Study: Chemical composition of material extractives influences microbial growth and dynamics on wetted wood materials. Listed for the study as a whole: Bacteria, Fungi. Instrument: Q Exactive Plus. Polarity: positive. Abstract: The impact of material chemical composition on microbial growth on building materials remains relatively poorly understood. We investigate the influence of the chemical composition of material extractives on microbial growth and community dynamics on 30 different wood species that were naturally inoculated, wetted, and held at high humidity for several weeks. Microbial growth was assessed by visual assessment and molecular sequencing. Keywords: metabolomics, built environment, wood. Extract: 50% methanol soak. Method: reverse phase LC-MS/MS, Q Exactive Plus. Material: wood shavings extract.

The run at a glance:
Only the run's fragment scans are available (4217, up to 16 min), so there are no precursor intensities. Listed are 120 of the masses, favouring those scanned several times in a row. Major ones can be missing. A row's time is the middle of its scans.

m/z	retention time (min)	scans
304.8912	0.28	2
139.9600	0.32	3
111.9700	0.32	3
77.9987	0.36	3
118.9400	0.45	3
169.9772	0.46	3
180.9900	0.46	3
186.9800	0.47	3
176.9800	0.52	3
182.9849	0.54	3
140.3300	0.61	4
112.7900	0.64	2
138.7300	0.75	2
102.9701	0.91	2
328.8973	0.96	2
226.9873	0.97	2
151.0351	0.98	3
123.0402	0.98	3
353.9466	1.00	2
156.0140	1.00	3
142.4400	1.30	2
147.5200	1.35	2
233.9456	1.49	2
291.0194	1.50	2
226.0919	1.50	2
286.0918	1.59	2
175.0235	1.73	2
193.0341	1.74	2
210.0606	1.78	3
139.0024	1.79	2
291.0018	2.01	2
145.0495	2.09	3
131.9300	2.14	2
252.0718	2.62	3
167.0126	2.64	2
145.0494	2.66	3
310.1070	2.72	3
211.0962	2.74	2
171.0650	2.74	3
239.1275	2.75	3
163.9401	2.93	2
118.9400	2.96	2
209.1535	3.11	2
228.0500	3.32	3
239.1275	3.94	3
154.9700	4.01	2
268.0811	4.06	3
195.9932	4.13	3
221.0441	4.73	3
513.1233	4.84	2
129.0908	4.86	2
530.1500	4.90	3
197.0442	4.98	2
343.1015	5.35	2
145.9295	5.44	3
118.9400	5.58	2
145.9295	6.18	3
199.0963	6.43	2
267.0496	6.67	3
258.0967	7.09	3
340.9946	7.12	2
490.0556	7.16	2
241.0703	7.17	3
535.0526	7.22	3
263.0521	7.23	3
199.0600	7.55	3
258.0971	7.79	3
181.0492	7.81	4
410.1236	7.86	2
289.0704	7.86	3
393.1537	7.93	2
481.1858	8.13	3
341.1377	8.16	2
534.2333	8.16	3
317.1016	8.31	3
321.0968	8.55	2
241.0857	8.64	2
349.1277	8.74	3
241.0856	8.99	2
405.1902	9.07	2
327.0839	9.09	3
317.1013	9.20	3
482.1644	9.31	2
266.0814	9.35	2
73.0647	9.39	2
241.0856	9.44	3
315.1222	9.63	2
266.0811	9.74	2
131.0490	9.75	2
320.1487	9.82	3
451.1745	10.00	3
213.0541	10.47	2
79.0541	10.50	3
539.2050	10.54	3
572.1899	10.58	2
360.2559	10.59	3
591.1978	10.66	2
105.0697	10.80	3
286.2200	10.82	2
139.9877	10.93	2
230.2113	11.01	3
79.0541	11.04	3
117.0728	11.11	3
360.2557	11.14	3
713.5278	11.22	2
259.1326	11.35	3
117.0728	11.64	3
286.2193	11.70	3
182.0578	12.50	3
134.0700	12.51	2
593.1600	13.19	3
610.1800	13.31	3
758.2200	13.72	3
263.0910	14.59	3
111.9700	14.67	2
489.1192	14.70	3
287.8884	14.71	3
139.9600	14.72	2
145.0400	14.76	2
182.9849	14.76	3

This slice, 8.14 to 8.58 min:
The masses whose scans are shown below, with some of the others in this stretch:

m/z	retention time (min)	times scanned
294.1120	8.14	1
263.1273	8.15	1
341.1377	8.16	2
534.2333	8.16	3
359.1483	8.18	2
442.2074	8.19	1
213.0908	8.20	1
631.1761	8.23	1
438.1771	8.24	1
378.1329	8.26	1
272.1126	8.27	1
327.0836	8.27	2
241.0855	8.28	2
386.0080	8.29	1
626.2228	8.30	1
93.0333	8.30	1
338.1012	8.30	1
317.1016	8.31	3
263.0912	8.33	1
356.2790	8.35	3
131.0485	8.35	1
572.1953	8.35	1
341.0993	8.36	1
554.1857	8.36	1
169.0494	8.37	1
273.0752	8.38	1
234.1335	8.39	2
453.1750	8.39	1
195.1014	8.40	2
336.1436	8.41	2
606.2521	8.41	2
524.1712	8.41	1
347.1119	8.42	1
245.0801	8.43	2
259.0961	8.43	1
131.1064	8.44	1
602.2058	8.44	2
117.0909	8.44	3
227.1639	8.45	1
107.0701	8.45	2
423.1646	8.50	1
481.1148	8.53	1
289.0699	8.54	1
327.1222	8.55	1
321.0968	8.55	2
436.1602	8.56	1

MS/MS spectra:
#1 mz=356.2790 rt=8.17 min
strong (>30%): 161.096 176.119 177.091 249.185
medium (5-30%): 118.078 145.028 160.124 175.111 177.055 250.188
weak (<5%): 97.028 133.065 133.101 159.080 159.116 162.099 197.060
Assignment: [M+NH4]+ of C20H34O4; best candidate, uncertain: 1,4-bis(2-tert-butylperoxypropan-2-yl)benzene, CC(C)(C)OOC(C)(C)c1ccc(C(C)(C)OOC(C)(C)C)cc1.
Chance of each structure for C20H34O4 [M+NH4]+: 1,4-bis(2-tert-butylperoxypropan-2-yl)benzene, CC(C)(C)OOC(C)(C)c1ccc(C(C)(C)OOC(C)(C)C)cc1 (0.56); not listed (0.44)
Peak formulas, by exact mass: 161.096 C11H13O+; 175.111 C12H15O+; 177.091 C11H13O2+

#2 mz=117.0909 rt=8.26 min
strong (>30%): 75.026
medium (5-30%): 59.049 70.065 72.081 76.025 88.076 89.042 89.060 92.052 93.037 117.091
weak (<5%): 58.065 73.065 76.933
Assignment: Tentative composition C6H13O2+. A better scan would help confirm this. Some main peaks are unassigned, so the spectrum may be mixed.

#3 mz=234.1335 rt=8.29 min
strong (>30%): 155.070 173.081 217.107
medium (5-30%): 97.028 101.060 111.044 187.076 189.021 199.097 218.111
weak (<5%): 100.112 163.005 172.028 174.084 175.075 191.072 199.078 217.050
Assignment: Likely Lactone G (AA-DEG), O=C1CCCCC(=O)OCCOCCO1 (C10H16O5, [M+NH4]+).
Chance of each structure for C10H16O5 [M+NH4]+: Lactone G (AA-DEG), O=C1CCCCC(=O)OCCOCCO1 (0.82); not listed (0.18)
Peak formulas, by exact mass: 97.028 C5H5O2+; 101.060 C5H9O2+; 111.044 C6H7O2+; 155.070 C8H11O3+; 173.081 C8H13O4+ loss of C2H7NO; 199.097 C10H15O4+ loss of H2O + NH3; 217.107 C10H17O5+ loss of NH3

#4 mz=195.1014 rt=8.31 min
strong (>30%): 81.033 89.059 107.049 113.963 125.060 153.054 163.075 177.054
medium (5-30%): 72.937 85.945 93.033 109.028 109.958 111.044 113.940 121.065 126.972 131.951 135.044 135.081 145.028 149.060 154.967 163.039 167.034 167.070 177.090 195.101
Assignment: Likely formula C11H14O3 ([M+H]+, ion C11H15O3+).
Peak formulas, by exact mass: 81.033 C5H5O+; 93.033 C6H5O+; 107.049 C7H7O+ loss of C4H8O2; 109.028 C6H5O2+ loss of C5H10O; 111.044 C6H7O2+ loss of C5H8O; 121.065 C8H9O+ loss of C3H6O2; 125.060 C7H9O2+ loss of C4H6O; 135.044 C8H7O2+ loss of C3H8O; 135.081 C9H11O+ loss of C2H4O2; 149.060 C9H9O2+ loss of C2H6O; 153.054 C8H9O3+ loss of C3H6; 163.075 C10H11O2+ loss of CH4O; 167.070 C9H11O3+ loss of C2H4; 177.090 C11H13O2+ loss of H2O; 195.101 precursor

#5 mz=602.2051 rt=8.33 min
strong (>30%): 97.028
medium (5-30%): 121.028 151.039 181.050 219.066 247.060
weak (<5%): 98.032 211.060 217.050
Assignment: Tentatively COc1cc(OC2OC(CO)C(O)C(O)C2OC2OCC(O)(COC(=O)c3ccc(O)c(OC)c3)C2O)ccc1O or a related isomer (C26H32O15, [M+NH4]+). Class: Tannins.
Chance of each structure for C26H32O15 [M+NH4]+: COc1cc(OC2OC(CO)C(O)C(O)C2OC2OCC(O)(COC(=O)c3ccc(O)c(OC)c3)C2O)ccc1O (0.21); COc1cc(C(=O)OCC2(O)COC(OC3C(Oc4ccc(O)cc4OC)OC(CO)C(O)C3O)C2O)ccc1O (0.14); COc1cc(OC2OC(COC3OCC(O)(COC(=O)c4ccc(O)c(OC)c4)C3O)C(O)C(O)C2O)ccc1O (0.04); not listed (0.61)
Peak formulas, by exact mass: 97.028 C5H5O2+; 121.028 C7H5O2+; 151.039 C8H7O3+; 181.050 C9H9O4+; 219.066 C12H11O4+; 247.060 C13H11O5+

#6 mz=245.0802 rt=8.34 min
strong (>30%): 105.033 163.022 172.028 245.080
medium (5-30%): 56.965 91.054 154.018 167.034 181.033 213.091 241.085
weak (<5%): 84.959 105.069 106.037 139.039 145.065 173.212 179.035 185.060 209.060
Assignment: Ion formula C14H13O4+; adduct and structure open. Some main peaks are unassigned, so the spectrum may be mixed.

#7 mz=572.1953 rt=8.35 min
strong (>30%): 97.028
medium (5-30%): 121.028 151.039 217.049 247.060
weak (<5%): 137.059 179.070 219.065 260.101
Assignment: Tentatively COc1cc(C(=O)OCC2(O)COC(OC3C(Oc4ccc(O)cc4)OC(CO)C(O)C3O)C2O)ccc1O or a related isomer (C25H30O14, [M+NH4]+).
Chance of each structure for C25H30O14 [M+NH4]+: COc1cc(C(=O)OCC2(O)COC(OC3C(Oc4ccc(O)cc4)OC(CO)C(O)C3O)C2O)ccc1O (0.15); COc1cc(OC2OC(CO)C(O)C(O)C2OC2OCC(O)(COC(=O)c3ccc(O)cc3)C2O)ccc1O (0.04); not listed (0.81)
Peak formulas, by exact mass: 97.028 C5H5O2+; 121.028 C7H5O2+; 151.039 C8H7O3+; 217.049 C12H9O4+; 247.060 C13H11O5+

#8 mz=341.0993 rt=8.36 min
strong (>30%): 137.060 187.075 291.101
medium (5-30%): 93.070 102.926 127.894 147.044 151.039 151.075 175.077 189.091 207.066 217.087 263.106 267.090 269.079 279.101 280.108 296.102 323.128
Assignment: Likely formula C17H18O6 ([M+Na]+, ion C17H18NaO6+). This ion alone may not settle the call.
Peak formulas, by exact mass: 93.070 C7H9+; 137.060 C8H9O2+; 147.044 C9H7O2+; 151.039 C8H7O3+; 151.075 C9H11O2+; 175.077 C11H11O2+; 189.091 C12H13O2+; 207.066 C11H11O4+; 217.087 C13H13O3+; 263.106 C16H16NaO2+ loss of CH2O4; 279.101 C16H16NaO3+ loss of CH2O3

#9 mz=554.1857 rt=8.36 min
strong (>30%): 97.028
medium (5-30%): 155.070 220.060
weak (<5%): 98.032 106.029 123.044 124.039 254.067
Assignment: Tentative composition C25H32NO13+. This ion alone may not settle the call.
Peak formulas, by exact mass: 97.028 C5H5O2+; 155.070 C8H11O3+; 220.060 C11H10NO4+

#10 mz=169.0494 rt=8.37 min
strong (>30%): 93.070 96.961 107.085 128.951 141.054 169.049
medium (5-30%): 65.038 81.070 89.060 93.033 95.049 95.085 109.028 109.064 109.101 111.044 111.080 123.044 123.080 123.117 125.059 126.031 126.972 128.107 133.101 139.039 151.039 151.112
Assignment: Likely formula C8H8O4 ([M+H]+, ion C8H9O4+).
Chance of each structure for C8H8O4 [M+H]+: 2,6-Dimethoxyquinone, COC1=CC(=O)C=C(OC)C1=O (0.16); 2,5-Dimethoxy-1,4-benzoquinone, COC1=CC(=O)C(OC)=CC1=O (0.10); 4,5-dimethoxycyclohexa-3,5-diene-1,2-dione, COC1=CC(=O)C(=O)C=C1OC (0.04); 3,5-dimethoxycyclohexa-3,5-diene-1,2-dione, COC1=CC(=O)C(=O)C(OC)=C1 (0.04); not listed (0.66)
Peak formulas, by exact mass: 65.038 C5H5+; 81.070 C6H9+ loss of C2O4; 93.033 C6H5O+ loss of C2H4O3; 95.049 C6H7O+ loss of C2H2O3; 109.028 C6H5O2+ loss of C2H4O2; 111.044 C6H7O2+ loss of C2H2O2; 123.044 C7H7O2+ loss of CH2O2; 125.059 C7H9O2+ loss of CO2; 139.039 C7H7O3+ loss of CH2O; 141.054 C7H9O3+ loss of CO; 151.039 C8H7O3+ loss of H2O; 169.049 precursor

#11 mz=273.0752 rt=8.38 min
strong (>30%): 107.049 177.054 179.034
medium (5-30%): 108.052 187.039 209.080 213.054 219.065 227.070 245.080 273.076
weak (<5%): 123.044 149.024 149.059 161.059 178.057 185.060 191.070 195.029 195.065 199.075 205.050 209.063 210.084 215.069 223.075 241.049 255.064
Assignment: Likely formula C15H12O5 ([M+H]+, ion C15H13O5+).
Peak formulas, by exact mass: 107.049 C7H7O+; 149.059 C9H9O2+; 177.054 C10H9O3+ loss of C5H4O2; 179.034 C9H7O4+ loss of C6H6O; 187.039 C11H7O3+ loss of C4H6O2; 205.050 C11H9O4+ loss of C4H4O; 213.054 C13H9O3+ loss of C2H4O2; 219.065 C12H11O4+ loss of C3H2O; 227.070 C14H11O3+ loss of CH2O2; 245.080 C14H13O4+ loss of CO; 273.076 precursor

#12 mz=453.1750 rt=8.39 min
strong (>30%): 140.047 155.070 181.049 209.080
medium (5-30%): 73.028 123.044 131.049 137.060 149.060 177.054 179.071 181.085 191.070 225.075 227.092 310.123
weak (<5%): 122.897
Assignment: Ion formula C22H29O10+; adduct and structure open. Class: Organooxygen compounds.
Peak formulas, by exact mass: 73.028 C3H5O2+; 123.044 C7H7O2+; 131.049 C9H7O+; 137.060 C8H9O2+; 149.060 C9H9O2+; 155.070 C8H11O3+; 177.054 C10H9O3+; 179.071 C10H11O3+; 181.049 C9H9O4+; 181.085 C10H13O3+; 191.070 C11H11O3+; 209.080 C11H13O4+; 225.075 C11H13O5+; 227.092 C11H15O5+

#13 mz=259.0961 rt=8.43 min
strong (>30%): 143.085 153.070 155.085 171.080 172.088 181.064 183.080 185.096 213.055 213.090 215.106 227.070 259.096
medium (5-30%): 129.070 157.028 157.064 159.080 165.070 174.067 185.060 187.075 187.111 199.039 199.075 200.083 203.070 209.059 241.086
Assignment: Ion formula C15H15O4+; adduct and structure open.
Peak formulas, by exact mass: 129.070 C10H9+; 143.085 C11H11+; 153.070 C12H9+; 155.085 C12H11+; 157.064 C11H9O+; 159.080 C11H11O+; 165.070 C13H9+ loss of C2H6O4; 171.080 C12H11O+ loss of C3H4O3; 181.064 C13H9O+ loss of C2H6O3; 183.080 C13H11O+ loss of C2H4O3; 185.060 C12H9O2+ loss of C3H6O2; 185.096 C13H13O+ loss of C2H2O3; 187.075 C12H11O2+ loss of C3H4O2; 187.111 C13H15O+ loss of C2O3; 199.039 C12H7O3+ loss of C3H8O; 199.075 C13H11O2+ loss of C2H4O2; 203.070 C12H11O3+ loss of C3H4O; 209.059 C14H9O2+; 213.055 C13H9O3+ loss of C2H6O; 213.090 C14H13O2+ loss of CH2O2; 215.106 C14H15O2+ loss of CO2; 227.070 C14H11O3+ loss of CH4O; 241.086 C15H13O3+ loss of H2O; 259.096 precursor

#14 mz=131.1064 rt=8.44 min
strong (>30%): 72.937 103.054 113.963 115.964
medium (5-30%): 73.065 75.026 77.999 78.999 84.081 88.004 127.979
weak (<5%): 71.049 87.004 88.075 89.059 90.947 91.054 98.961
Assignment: Likely formula C7H14O2 ([M+H]+, ion C7H15O2+). Some main peaks are unassigned, so the spectrum may be mixed.

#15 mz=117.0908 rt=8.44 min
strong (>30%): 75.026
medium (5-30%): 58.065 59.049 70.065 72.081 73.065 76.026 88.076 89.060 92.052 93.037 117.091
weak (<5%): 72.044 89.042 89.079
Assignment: Tentative composition C6H13O2+. This ion alone may not settle the call. Some main peaks are unassigned, so the spectrum may be mixed.

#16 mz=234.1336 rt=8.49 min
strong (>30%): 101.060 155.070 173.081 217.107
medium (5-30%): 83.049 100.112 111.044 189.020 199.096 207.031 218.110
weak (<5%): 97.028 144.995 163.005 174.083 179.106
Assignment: Likely Lactone G (AA-DEG), O=C1CCCCC(=O)OCCOCCO1 (C10H16O5, [M+NH4]+).
Chance of each structure for C10H16O5 [M+NH4]+: Lactone G (AA-DEG), O=C1CCCCC(=O)OCCOCCO1 (0.83); not listed (0.17)
Peak formulas, by exact mass: 83.049 C5H7O+; 101.060 C5H9O2+; 111.044 C6H7O2+; 155.070 C8H11O3+; 173.081 C8H13O4+ loss of C2H7NO; 199.096 C10H15O4+ loss of H2O + NH3; 217.107 C10H17O5+ loss of NH3

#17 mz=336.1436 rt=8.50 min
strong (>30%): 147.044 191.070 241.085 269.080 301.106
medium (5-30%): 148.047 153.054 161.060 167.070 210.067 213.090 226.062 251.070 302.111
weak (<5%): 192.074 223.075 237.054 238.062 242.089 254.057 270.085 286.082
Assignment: Elutes with scan 8, and the two masses fit one molecule, C17H18O6, as [M+Na]+ there and [M+NH4]+ here. That would make the ion C17H22NO6+.
Peak formulas, by exact mass: 147.044 C9H7O2+; 153.054 C8H9O3+; 161.060 C10H9O2+; 167.070 C9H11O3+; 191.070 C11H11O3+; 213.090 C14H13O2+; 241.085 C15H13O3+; 251.070 C16H11O3+; 269.080 C16H13O4+; 301.106 C17H17O5+ loss of H2O + NH3

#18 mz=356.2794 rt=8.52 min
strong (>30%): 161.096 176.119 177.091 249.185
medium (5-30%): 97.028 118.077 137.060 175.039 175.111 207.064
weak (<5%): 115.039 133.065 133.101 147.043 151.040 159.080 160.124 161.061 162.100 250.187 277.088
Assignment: [M+NH4]+ of C20H34O4; best candidate, uncertain: 1,4-bis(2-tert-butylperoxypropan-2-yl)benzene, CC(C)(C)OOC(C)(C)c1ccc(C(C)(C)OOC(C)(C)C)cc1.
Chance of each structure for C20H34O4 [M+NH4]+: 1,4-bis(2-tert-butylperoxypropan-2-yl)benzene, CC(C)(C)OOC(C)(C)c1ccc(C(C)(C)OOC(C)(C)C)cc1 (0.56); not listed (0.44)
Peak formulas, by exact mass: 97.028 C5H5O2+; 133.101 C10H13+; 137.060 C8H9O2+; 161.096 C11H13O+; 175.111 C12H15O+; 177.091 C11H13O2+

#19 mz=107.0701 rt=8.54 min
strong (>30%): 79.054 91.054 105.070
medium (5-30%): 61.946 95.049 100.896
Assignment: Ion formula C4H11O3+; adduct and structure open.

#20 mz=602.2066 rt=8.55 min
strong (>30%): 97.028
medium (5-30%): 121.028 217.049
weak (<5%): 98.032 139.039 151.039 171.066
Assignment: [M+NH4]+ of C26H32O15; probably Seguinoside F, COc1cc(C(=O)OCC2(O)COC(OC3C(Oc4ccc(O)cc4)OC(CO)C(O)C3O)C2O)cc(OC)c1O or a near isomer.
Peak formulas, by exact mass: 97.028 C5H5O2+; 121.028 C7H5O2+; 139.039 C7H7O3+; 151.039 C8H7O3+; 217.049 C12H9O4+

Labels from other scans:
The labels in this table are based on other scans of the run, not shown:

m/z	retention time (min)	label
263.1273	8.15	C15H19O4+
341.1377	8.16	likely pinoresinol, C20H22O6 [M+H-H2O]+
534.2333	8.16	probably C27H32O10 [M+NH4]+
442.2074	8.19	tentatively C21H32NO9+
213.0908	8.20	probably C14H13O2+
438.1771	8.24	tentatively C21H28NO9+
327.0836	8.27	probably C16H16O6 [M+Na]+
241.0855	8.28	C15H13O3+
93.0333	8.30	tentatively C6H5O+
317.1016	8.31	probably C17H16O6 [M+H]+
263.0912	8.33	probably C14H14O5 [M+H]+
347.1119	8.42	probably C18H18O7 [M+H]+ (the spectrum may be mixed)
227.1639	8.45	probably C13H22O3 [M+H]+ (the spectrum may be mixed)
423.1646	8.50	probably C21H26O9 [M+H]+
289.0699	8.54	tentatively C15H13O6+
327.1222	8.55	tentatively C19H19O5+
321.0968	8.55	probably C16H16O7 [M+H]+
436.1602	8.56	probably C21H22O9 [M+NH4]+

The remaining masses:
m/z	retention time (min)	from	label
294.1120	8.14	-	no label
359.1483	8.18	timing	probably [M+H]+ of the molecule that gives 341.1377 (likely pinoresinol)
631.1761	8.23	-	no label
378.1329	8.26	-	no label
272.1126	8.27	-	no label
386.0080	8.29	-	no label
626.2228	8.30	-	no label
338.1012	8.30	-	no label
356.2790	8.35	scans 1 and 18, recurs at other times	tentatively 1,4-bis(2-tert-butylperoxypropan-2-yl)benzene, C20H34O4 [M+NH4]+, usually a lab contaminant (perhaps background, or a peak's tail)
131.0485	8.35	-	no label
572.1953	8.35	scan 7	tentatively COc1cc(C(=O)OCC2(O)COC(OC3C(Oc4ccc(O)cc4)OC(CO)C(O)C3O)C2O)ccc1O or an isomer, C25H30O14 [M+NH4]+
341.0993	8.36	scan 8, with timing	probably [M+Na]+ of the molecule that gives 336.1436 (C17H18O6)
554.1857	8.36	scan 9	tentatively C25H32NO13+
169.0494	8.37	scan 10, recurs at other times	probably C8H8O4 [M+H]+ (perhaps background, or a peak's tail)
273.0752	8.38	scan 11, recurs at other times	probably C15H12O5 [M+H]+ (perhaps background, or a peak's tail)
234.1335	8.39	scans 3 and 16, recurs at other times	likely Lactone G (AA-DEG), C10H16O5 [M+NH4]+, usually a lab contaminant (perhaps background, or a peak's tail)
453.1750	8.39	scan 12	C22H29O10+
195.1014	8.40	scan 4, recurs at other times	probably C11H14O3 [M+H]+ (perhaps background, or a peak's tail)
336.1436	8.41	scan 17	probably C17H18O6 [M+NH4]+
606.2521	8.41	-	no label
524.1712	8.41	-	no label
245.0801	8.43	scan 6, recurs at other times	probably C14H13O4+ (the spectrum may be mixed) (perhaps background, or a peak's tail)
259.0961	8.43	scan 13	C15H15O4+
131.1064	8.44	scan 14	probably C7H14O2 [M+H]+ (the spectrum may be mixed)
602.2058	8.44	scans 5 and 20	likely Seguinoside F or an isomer, C26H32O15 [M+NH4]+
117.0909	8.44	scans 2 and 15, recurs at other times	tentatively C6H13O2+ (the spectrum may be mixed) (perhaps background, or a peak's tail)
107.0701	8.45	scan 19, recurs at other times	probably C4H11O3+ (perhaps background, or a peak's tail)
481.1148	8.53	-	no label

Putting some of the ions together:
- At 8.16 min, 2 masses probably come from one molecule, likely pinoresinol (C20H22O6): 341.1377 [M+H-H2O]+ and 359.1483 [M+H]+.
- At 8.41 min, 2 masses probably come from one molecule, C17H18O6: 336.1436 [M+NH4]+ and 341.0993 [M+Na]+.